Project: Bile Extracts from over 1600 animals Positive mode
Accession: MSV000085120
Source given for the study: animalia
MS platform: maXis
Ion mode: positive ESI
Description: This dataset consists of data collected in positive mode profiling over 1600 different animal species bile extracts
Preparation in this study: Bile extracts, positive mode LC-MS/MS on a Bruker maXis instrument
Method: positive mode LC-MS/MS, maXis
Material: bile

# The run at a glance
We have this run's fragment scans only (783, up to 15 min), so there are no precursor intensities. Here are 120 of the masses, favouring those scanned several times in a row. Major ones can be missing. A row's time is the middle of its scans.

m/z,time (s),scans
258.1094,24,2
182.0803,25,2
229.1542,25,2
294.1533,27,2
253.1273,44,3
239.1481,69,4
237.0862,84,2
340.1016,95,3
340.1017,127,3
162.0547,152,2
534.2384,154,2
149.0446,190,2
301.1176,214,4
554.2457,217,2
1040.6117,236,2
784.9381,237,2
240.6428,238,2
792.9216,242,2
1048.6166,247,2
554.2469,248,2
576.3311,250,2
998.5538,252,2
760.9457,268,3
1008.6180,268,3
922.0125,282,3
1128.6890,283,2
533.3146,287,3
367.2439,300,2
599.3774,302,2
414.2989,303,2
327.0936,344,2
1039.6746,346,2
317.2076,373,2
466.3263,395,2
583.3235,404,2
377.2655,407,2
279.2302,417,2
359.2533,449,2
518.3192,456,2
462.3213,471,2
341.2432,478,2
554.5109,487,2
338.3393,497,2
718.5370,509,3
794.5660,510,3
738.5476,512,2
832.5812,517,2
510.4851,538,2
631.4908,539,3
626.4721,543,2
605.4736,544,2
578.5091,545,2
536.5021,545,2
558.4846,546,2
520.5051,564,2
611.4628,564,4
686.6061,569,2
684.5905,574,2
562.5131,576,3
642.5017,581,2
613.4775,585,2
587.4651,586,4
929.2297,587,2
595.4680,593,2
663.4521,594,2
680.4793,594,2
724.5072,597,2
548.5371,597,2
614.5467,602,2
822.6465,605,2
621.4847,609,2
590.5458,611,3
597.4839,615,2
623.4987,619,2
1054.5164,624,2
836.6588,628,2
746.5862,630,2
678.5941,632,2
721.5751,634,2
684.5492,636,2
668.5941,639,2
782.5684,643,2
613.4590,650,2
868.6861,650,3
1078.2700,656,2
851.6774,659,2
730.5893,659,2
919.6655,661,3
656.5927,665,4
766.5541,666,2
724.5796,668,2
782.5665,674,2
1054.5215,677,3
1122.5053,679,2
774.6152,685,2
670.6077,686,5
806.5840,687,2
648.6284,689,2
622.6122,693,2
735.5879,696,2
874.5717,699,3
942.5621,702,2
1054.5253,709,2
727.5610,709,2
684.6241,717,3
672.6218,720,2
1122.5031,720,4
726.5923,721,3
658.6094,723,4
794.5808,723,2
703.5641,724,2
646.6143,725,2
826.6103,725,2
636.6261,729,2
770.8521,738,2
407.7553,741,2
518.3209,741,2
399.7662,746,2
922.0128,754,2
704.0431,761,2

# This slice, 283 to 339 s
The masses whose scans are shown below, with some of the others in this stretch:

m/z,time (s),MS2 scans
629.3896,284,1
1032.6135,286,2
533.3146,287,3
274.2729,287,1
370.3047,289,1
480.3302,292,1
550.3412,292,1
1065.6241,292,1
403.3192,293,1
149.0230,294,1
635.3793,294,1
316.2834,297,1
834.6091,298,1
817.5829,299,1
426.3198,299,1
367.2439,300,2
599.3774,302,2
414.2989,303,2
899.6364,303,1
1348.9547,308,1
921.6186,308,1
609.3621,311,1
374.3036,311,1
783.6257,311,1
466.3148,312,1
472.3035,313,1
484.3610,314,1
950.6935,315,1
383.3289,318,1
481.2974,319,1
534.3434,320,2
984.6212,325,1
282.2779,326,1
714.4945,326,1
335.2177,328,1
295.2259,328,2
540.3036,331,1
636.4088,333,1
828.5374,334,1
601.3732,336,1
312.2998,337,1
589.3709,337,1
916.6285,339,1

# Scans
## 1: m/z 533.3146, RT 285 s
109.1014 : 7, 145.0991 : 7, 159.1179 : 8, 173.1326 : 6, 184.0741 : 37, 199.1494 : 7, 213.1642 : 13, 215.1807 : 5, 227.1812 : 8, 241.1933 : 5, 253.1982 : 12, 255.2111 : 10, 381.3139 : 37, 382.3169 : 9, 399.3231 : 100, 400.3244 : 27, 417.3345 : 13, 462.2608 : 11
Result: [M+H]+ of C27H48O8S; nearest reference CC(CCCC(C)(O)COS(=O)(=O)O)C1CCC2C3C(O)CC4CC(O)CCC4(C)C3CC(O)C12C, or a close isomer. Class: Lipids and lipid-like molecules / Steroids and steroid derivatives.
Annotated peaks: 109.1014: C8H13+; 145.0991: C11H13+; 159.1179: C9H19S+; 173.1326: C13H17+; 227.1812: C14H27S+; 241.1933: C18H25+; 253.1982: C16H29S+; 381.3139: C24H45OS+; 399.3231: C24H47O2S+; 417.3345: C24H49O3S+

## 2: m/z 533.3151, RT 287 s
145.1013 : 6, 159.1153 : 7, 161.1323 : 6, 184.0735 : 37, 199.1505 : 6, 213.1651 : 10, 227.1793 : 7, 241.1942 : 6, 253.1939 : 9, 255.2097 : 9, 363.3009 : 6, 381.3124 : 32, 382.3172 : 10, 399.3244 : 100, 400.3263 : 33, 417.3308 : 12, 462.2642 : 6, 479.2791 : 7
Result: [M+H]+ of C27H48O8S; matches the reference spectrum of CC(CCCC(C)(O)COS(=O)(=O)O)C1CCC2C3C(O)CC4CC(O)CCC4(C)C3CC(O)C12C. Compound class: Lipids and lipid-like molecules > Steroids and steroid derivatives.
Annotated peaks: 145.1013: C11H13+; 159.1153: C12H15+; 161.1323: C12H17+; 199.1505: C12H23S+; 241.1942: C18H25+; 253.1939: C19H25+; 255.2097: C19H27+; 399.3244: C24H47O2S+; 479.2791: C27H43O5S+

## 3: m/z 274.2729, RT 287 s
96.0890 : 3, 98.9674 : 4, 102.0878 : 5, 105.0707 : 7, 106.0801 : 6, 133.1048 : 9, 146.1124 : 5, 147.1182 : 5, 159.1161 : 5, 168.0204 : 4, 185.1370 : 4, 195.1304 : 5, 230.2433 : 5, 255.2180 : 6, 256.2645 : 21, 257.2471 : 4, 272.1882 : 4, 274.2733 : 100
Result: Tentative composition C16H36NO2+.

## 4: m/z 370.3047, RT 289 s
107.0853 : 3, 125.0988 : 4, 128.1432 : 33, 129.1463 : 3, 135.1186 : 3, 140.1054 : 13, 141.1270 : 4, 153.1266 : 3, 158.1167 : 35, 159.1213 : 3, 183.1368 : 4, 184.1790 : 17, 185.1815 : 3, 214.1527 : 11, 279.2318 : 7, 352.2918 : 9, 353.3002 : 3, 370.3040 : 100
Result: Best formula C20H39N3O3 as [M+H]+; not identified further.
Annotated peaks: 107.0853: C8H11+; 128.1432: C8H18N+; 140.1054: C8H14NO+; 141.1270: C9H17O+; 153.1266: C10H17O+; 158.1167: C8H16NO2+; 183.1368: C11H19O2+; 184.1790: C10H22N3+; 214.1527: C10H20N3O2+; 279.2318: C18H31O2+; 352.2918: C20H38N3O2+; 370.3040: precursor

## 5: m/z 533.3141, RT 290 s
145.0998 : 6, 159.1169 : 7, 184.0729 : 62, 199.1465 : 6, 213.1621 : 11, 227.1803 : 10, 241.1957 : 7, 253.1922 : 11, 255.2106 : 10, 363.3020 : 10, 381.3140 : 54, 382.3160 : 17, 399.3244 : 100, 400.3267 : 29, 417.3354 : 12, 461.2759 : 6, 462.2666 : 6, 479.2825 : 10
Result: C27H48O8S, [M+H]+, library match (level 2). SMILES CC(CCCC(C)(O)COS(=O)(=O)O)C1CCC2C3C(O)CC4CC(O)CCC4(C)C3CC(O)C12C. (Lipids and lipid-like molecules > Steroids and steroid derivatives).
Annotated peaks: 145.0998: C11H13+; 159.1169: C12H15+; 199.1465: C15H19+; 213.1621: C16H21+; 253.1922: C19H25+; 381.3140: C24H45OS+; 399.3244: C24H47O2S+; 417.3354: C24H49O3S+; 479.2825: C27H43O5S+

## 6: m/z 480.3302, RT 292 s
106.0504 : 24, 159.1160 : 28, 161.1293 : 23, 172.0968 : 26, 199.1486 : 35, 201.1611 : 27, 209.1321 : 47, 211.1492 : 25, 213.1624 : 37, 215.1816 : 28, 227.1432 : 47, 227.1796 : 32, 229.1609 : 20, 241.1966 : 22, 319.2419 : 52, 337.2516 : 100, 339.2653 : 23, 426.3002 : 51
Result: Tentative: Ala-CA (C27H45NO6, [M+H]+), O=C(CCC(C)C1CCC2C3C(O)CC4CC(O)CCC4(C)C3CC(O)C12C)NC(C)C(=O)O, or a close isomer.
Annotated peaks: 159.1160: C12H15+; 172.0968: C8H14NO3+; 199.1486: C15H19+; 201.1611: C15H21+; 209.1321: C16H17+; 211.1492: C16H19+; 213.1624: C16H21+; 227.1432: C16H19O+; 227.1796: C17H23+; 241.1966: C18H25+; 319.2419: C24H31+; 337.2516: C24H33O+; 426.3002: C27H40NO3+

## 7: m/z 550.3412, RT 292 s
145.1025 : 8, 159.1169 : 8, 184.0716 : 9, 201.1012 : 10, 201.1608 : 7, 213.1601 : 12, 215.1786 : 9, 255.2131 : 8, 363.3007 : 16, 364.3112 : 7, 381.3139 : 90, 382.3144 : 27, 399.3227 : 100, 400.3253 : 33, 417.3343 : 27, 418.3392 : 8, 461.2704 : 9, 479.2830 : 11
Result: Ion formula C27H52NO8S+; adduct and structure open.

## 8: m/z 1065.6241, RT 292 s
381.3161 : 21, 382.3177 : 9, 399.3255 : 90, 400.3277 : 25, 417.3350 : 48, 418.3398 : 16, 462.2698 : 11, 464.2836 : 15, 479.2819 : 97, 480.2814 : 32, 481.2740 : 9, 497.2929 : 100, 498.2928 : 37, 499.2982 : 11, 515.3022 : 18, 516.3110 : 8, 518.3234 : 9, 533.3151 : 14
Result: Ion formula C54H97O16S2+; adduct and structure open. Class: Steroids and steroid derivatives.
Possible structures for C27H48O8S [2M+H]+ (probability): 5b-Cyprinol sulfate, CC(CCCC(CO)COS(=O)(=O)O)C1CCC2C3C(O)CC4CC(O)CCC4(C)C3CC(O)C12C: 24%; CC(CCCC(CO)COS(=O)(=O)O)C1CCC2C3C(O)CC4CC(O)CCC4(C)C3C(O)CC12C: 7%; CC(CCCC(C)(O)COS(=O)(=O)O)C1CCC2C3C(O)CC4CC(O)CCC4(C)C3CC(O)C12C: 3%; not listed: 66%

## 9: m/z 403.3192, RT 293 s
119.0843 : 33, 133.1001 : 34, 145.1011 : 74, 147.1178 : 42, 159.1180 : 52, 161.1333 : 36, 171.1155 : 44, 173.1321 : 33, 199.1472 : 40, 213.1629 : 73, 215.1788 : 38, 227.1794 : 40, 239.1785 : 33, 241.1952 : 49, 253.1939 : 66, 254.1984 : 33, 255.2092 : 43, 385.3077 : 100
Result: Ion C26H43O3+, likely [M+H-2H2O]+ of C26H46O5; structure open. Class: Steroids and steroid derivatives.
Annotated peaks: 119.0843: C9H11+; 133.1001: C10H13+; 145.1011: C11H13+; 147.1178: C11H15+; 161.1333: C12H17+; 171.1155: C13H15+; 173.1321: C13H17+; 199.1472: C15H19+; 213.1629: C16H21+; 215.1788: C16H23+; 227.1794: C17H23+; 241.1952: C18H25+; 255.2092: C19H27+; 385.3077: C26H41O2+
Possible structures for C26H46O5 [M+H-2H2O]+ (probability): CC(CCC(O)CCO)C1CCC2C3C(O)CC4CC(O)CCC4(C)C3CC(O)C12C: 20%; CC(CC(O)CCCO)C1CCC2C3C(O)CC4CC(O)CCC4(C)C3CC(O)C12C: 10%; CC(CCCC(O)CO)C1CCC2C3C(O)CC4CC(O)CCC4(C)C3CC(O)C12C (in silico): 7%; CC(O)C(O)CCC(C)C1CCC2C3C(O)CC4CC(O)CCC4(C)C3CC(O)C12C: 7%; not listed: 56%

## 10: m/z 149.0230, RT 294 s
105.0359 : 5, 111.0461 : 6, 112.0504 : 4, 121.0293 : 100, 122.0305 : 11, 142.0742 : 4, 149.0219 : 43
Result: Ion formula C8H5O3+; adduct and structure open.
Annotated peaks: 121.0293: C7H5O2+; 149.0219: precursor

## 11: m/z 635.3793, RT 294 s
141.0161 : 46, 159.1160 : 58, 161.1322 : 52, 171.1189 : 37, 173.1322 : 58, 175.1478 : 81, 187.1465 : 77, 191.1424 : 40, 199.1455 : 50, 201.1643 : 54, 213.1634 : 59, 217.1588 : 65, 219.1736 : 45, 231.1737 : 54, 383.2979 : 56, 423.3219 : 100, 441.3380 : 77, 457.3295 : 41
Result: Ion formula C35H55O10+; adduct and structure open.
Annotated peaks: 141.0161: C6H5O4+; 159.1160: C12H15+; 161.1322: C12H17+; 173.1322: C13H17+; 175.1478: C13H19+; 187.1465: C14H19+; 191.1424: C13H19O+; 199.1455: C15H19+; 201.1643: C15H21+; 213.1634: C16H21+; 217.1588: C15H21O+; 219.1736: C15H23O+; 231.1737: C16H23O+; 423.3219: C29H43O2+; 441.3380: C29H45O3+; 457.3295: C29H45O4+

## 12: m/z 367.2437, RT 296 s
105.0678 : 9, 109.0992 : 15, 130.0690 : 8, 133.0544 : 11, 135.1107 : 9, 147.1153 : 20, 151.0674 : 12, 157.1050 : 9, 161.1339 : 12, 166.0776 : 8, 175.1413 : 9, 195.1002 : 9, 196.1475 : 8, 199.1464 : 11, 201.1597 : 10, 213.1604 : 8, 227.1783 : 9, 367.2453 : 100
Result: Tentative composition C19H36NaO5+. This ion alone may not settle the call.

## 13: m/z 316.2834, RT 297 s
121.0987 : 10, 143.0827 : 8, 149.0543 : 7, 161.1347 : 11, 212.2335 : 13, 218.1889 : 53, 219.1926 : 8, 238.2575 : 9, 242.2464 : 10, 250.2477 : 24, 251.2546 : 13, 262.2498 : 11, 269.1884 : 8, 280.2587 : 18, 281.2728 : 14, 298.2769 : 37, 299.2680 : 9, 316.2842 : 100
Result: Tentative composition C18H38NO3+.

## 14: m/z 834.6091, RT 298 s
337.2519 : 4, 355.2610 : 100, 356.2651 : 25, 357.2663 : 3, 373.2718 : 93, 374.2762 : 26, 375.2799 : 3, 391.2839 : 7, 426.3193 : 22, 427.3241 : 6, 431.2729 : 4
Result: Ion formula C48H84NO10+; adduct and structure open. Class: Steroids and steroid derivatives.
Annotated peaks: 355.2610: C24H35O2+; 373.2718: C24H37O3+; 391.2839: C24H39O4+; 426.3193: C24H44NO5+

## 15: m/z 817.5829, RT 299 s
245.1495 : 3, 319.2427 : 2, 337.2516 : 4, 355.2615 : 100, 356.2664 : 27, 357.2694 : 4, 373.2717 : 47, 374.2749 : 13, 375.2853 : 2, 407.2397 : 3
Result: Ion formula C48H81O10+; adduct and structure open. Class: Steroids and steroid derivatives.
Annotated peaks: 337.2516: C24H33O+; 355.2615: C24H35O2+; 373.2717: C24H37O3+

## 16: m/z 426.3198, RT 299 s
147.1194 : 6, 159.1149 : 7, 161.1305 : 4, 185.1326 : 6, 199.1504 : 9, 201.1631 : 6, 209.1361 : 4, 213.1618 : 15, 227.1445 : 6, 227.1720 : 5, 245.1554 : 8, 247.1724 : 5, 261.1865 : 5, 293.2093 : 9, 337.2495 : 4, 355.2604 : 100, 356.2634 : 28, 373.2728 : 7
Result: [M+NH4]+ of C24H40O5. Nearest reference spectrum cholic acid, CC(CCC(=O)O)C1CCC2C3C(O)CC4CC(O)CCC4(C)C3CC(O)C12C; the fit is partial, so an isomer is as likely. (Lipids and lipid-like molecules / Steroids and steroid derivatives).
Annotated peaks: 159.1149: C12H15+; 161.1305: C12H17+; 185.1326: C14H17+; 201.1631: C15H21+; 209.1361: C9H21O5+; 213.1618: C16H21+; 227.1445: C16H19O+; 337.2495: C24H33O+; 355.2604: C24H35O2+

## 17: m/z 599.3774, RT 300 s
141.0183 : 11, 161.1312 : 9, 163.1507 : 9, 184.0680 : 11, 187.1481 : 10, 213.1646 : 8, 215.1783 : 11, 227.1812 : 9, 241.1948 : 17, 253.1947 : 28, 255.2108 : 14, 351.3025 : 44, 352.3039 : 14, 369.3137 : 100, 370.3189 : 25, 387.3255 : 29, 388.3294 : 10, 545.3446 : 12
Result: Ion C32H55O10+, likely [M+H]+ of C32H54O10; structure open. Class: Steroids and steroid derivatives.
Annotated peaks: 141.0183: C6H5O4+; 161.1312: C12H17+; 187.1481: C14H19+; 213.1646: C16H21+; 215.1783: C16H23+; 241.1948: C18H25+; 253.1947: C19H25+; 255.2108: C19H27+; 369.3137: C26H41O+; 387.3255: C26H43O2+; 545.3446: C32H49O7+

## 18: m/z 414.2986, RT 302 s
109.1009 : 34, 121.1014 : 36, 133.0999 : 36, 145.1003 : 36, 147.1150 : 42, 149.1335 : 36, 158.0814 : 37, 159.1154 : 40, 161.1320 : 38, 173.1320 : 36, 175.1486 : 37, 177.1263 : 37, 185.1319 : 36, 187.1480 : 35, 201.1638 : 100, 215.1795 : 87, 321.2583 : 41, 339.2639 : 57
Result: Ion formula C26H40NO3+; adduct and structure open. Class: Steroids and steroid derivatives. Possibly formed in the source.
Annotated peaks: 109.1009: C8H13+; 121.1014: C9H13+; 133.0999: C10H13+; 145.1003: C11H13+; 147.1150: C11H15+; 149.1335: C11H17+; 158.0814: C7H12NO3+; 159.1154: C12H15+; 161.1320: C12H17+; 173.1320: C13H17+; 175.1486: C13H19+; 177.1263: C12H17O+; 185.1319: C14H17+; 187.1480: C14H19+; 201.1638: C15H21+; 215.1795: C16H23+; 321.2583: C24H33+; 339.2639: C24H35O+

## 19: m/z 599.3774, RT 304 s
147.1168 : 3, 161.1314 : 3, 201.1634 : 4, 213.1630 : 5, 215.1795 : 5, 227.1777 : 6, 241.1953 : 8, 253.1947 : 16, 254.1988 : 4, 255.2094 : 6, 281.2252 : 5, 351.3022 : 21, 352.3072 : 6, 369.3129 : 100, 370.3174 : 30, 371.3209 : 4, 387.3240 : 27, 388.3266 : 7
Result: Ion C32H55O10+, likely [M+H]+ of C32H54O10; structure open. Class: Steroids and steroid derivatives.
Annotated peaks: 201.1634: C15H21+; 213.1630: C16H21+; 215.1795: C16H23+; 227.1777: C17H23+; 241.1953: C18H25+; 253.1947: C19H25+; 255.2094: C19H27+; 281.2252: C21H29+; 369.3129: C26H41O+; 387.3240: C26H43O2+

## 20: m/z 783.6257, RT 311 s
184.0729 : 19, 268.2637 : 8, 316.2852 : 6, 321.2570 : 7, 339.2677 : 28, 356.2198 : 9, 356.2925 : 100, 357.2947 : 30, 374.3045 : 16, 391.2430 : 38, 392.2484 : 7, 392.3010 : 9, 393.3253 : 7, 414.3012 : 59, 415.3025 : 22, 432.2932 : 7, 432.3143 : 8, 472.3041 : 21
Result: Tentative composition C48H83N2O6+. A better scan would help confirm this.
Annotated peaks: 268.2637: C17H34NO+; 316.2852: C18H38NO3+; 321.2570: C24H33+; 339.2677: C24H35O+; 356.2198: C22H30NO3+; 356.2925: C24H38NO+; 374.3045: C24H40NO2+; 392.3010: C20H42NO6+; 393.3253: C27H41N2+; 472.3041: C28H42NO5+
Possible structures for C24H41NO3 [2M+H]+ (probability): CC(CCC(N)=O)C1CCC2C3C(O)CC4CC(O)CCC4(C)C3CCC12C: 17%; CC(CCC(N)=O)C1CCC2C3CC(O)C4CC(O)CCC4(C)C3CCC12C (in silico): 13%; not listed: 70%

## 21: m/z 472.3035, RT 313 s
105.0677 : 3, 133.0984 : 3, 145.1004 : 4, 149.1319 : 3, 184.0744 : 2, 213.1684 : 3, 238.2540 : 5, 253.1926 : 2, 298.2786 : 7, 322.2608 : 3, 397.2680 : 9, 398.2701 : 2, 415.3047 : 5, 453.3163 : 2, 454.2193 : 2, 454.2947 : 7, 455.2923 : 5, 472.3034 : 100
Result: Tentatively glycodeoxycholic acid, CC(CCC(=O)NCC(=O)O)C1CCC2C3CCC4CC(O)CCC4(C)C3CC(O)C12C (C26H43NO5, [M+Na]+). A better scan would help confirm this.
Annotated peaks: 145.1004: C11H13+; 149.1319: C11H17+; 238.2540: C16H32N+; 397.2680: C24H38NaO3+; 454.2947: C26H41NNaO4+; 472.3034: precursor
Possible structures for C26H43NO5 [M+Na]+ (probability): glycodeoxycholic acid, CC(CCC(=O)NCC(=O)O)C1CCC2C3CCC4CC(O)CCC4(C)C3CC(O)C12C: 52%; Glycohyodeoxycholic acid, CC(CCC(=O)NCC(=O)O)C1CCC2C3CC(O)C4CC(O)CCC4(C)C3CCC12C: 3%; not listed: 45%

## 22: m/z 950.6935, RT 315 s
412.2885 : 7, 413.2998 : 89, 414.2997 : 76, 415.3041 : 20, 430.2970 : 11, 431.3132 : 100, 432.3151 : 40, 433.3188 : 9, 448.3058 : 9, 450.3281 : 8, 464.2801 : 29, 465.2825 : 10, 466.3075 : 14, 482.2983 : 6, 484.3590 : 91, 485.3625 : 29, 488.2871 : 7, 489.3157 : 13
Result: Ion C54H96NO12+, likely [2M+NH4]+ of C27H46O6; structure open. Class: Steroids and steroid derivatives. This ion alone may not settle the call.
Annotated peaks: 412.2885: C19H42NO8+; 413.2998: C27H41O3+; 414.2997: C26H40NO3+; 430.2970: C26H40NO4+; 431.3132: C27H43O4+; 448.3058: C26H42NO5+; 466.3075: C33H40NO+

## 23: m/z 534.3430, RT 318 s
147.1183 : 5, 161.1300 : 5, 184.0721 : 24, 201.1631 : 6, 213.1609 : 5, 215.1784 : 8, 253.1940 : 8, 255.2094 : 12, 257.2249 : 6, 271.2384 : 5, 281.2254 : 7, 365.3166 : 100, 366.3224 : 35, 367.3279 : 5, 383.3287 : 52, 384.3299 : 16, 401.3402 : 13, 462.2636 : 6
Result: Ion formula C27H52NO7S+; adduct and structure open. A better scan would help confirm this.

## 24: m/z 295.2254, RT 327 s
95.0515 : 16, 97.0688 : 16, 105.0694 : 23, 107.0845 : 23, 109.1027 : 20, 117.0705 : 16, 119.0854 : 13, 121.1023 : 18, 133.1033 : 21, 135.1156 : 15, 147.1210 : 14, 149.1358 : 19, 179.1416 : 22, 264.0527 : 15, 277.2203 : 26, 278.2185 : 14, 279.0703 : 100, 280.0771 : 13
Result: Ion formula C18H31O3+; adduct and structure open. Some main peaks are unassigned, so the spectrum may be mixed.

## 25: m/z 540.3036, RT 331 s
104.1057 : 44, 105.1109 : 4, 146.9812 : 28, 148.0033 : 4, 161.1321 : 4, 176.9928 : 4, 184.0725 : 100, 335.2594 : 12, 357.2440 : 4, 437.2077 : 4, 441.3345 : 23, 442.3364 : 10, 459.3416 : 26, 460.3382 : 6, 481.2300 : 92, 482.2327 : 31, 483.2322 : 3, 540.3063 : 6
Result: Ion formula C26H48NNaO7P+; adduct and structure open. Class: Glycerophospholipids.
Annotated peaks: 104.1057: C5H14NO+; 146.9812: C2H5NaO4P+; 161.1321: C12H17+; 460.3382: C26H47NNaO4+; 481.2300: C23H39NaO7P+; 540.3063: precursor

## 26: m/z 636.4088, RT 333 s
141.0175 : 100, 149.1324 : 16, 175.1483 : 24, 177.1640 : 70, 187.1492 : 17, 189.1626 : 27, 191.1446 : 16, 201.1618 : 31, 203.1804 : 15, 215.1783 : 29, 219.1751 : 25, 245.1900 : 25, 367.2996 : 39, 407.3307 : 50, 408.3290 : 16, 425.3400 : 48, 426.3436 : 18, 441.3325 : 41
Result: Ion C35H58NO9+, likely [M+NH4]+ of C35H54O9; structure open.
Annotated peaks: 141.0175: C6H5O4+; 149.1324: C11H17+; 175.1483: C13H19+; 177.1640: C13H21+; 187.1492: C14H19+; 189.1626: C14H21+; 201.1618: C15H21+; 203.1804: C15H23+; 215.1783: C16H23+; 219.1751: C15H23O+; 245.1900: C17H25O+; 367.2996: C26H39O+; 408.3290: C21H46NO6+; 425.3400: C29H45O2+; 441.3325: C29H45O3+
Possible structures for C35H54O9 [M+NH4]+ (probability): CC1(C)CCC2C(=O)CC3(C)C(=CCC4C5(C)CCC(OC6OC(C(=O)O)C(O)C(O)C6O)C(C)(CO)C5CCC43C)C2C1: 49%; not listed: 51%

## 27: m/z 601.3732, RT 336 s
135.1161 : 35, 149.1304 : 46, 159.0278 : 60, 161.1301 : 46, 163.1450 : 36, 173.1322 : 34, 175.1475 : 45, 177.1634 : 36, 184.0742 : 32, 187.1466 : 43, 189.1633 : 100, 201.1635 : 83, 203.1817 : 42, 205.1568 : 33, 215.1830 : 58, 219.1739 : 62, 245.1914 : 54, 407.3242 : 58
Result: Formula: undetermined. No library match. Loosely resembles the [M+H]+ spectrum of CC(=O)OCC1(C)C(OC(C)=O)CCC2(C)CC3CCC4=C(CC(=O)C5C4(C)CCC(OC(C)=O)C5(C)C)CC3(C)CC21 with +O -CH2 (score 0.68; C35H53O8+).

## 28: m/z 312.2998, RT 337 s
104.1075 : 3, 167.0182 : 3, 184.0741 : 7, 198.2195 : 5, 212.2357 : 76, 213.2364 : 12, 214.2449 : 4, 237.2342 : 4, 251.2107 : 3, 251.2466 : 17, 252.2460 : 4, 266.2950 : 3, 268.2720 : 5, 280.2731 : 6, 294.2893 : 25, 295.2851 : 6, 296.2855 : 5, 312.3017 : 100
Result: Losses from the precursor: H2O to 294.2893. Tentative formulas, best first: C18H38N3O+ 0.84. Top candidate: [M+H]+ of C18H37N3O. Assuming C18H38N3O+: assigned product ions: 294.2893 C18H36N3+, 280.2731 C17H34N3+, 268.2720 C16H34N3+, 251.2466 C16H31N2+, 212.2357 C14H30N+, 198.2195 C13H28N+. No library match.

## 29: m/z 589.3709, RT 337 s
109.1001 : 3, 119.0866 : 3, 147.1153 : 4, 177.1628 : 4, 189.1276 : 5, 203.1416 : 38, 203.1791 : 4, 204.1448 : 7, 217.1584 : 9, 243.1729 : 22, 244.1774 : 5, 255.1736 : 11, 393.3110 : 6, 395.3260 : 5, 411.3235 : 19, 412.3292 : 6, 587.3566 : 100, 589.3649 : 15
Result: Tentative composition C34H53O8+.

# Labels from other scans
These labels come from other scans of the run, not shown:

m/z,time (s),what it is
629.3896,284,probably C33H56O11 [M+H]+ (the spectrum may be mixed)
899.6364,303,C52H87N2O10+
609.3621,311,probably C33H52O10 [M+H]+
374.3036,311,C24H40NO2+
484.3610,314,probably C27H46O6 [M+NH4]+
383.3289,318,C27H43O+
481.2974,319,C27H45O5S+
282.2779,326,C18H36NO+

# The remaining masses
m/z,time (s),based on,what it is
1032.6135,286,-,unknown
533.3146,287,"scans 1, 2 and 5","putatively CC(CCCC(C)(O)COS(=O)(=O)O)C1CCC2C3C(O)CC4CC(O)CCC4(C)C3CC(O)C12C, C27H48O8S [M+H]+"
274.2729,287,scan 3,tentatively C16H36NO2+
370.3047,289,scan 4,probably C20H39N3O3 [M+H]+
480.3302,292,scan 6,"tentatively Ala-CA or an isomer, C27H45NO6 [M+H]+"
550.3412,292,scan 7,probably C27H52NO8S+
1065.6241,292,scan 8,C54H97O16S2+
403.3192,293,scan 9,probably C26H46O5 [M+H-2H2O]+
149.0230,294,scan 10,C8H5O3+
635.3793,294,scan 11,C35H55O10+
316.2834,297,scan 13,tentatively C18H38NO3+
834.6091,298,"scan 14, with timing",probably [2M+NH4]+ of the molecule that gives 426.3198 (tentatively cholic acid or an isomer)
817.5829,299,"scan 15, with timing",probably [2M+H]+ of the molecule that gives 426.3198 (tentatively cholic acid or an isomer)
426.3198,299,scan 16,"tentatively cholic acid or an isomer, C24H40O5 [M+NH4]+"
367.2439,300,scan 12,tentatively C19H36NaO5+
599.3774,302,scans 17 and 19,probably C32H54O10 [M+H]+
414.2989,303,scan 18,C26H40NO3+
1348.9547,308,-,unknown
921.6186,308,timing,probably [2M+Na]+ of the molecule that gives 472.3035 (tentatively glycodeoxycholic acid)
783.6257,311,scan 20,tentatively C48H83N2O6+
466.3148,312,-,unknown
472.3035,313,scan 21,"tentatively glycodeoxycholic acid, C26H43NO5 [M+Na]+"
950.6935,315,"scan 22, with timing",probably [2M+NH4]+ of the molecule that gives 484.3610 (C27H46O6)
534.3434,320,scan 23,probably C27H52NO7S+
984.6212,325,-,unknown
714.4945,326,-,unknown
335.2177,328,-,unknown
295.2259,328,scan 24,probably C18H31O3+ (the spectrum may be mixed)
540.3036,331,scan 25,C26H48NNaO7P+
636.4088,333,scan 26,probably C35H54O9 [M+NH4]+
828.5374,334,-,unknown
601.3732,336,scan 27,unknown
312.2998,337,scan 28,unknown
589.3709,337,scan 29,tentatively C34H53O8+
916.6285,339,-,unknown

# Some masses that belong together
- At 299 s, 3 masses probably come from one molecule, tentatively cholic acid or an isomer (C24H40O5): 426.3198 [M+NH4]+, 817.5829 [2M+H]+ and 834.6091 [2M+NH4]+.
- At 313 s, 2 masses probably come from one molecule, tentatively glycodeoxycholic acid (C26H43NO5): 472.3035 [M+Na]+ and 921.6186 [2M+Na]+.
- At 314 s, 2 masses probably come from one molecule, C27H46O6: 484.3610 [M+NH4]+ and 950.6935 [2M+NH4]+.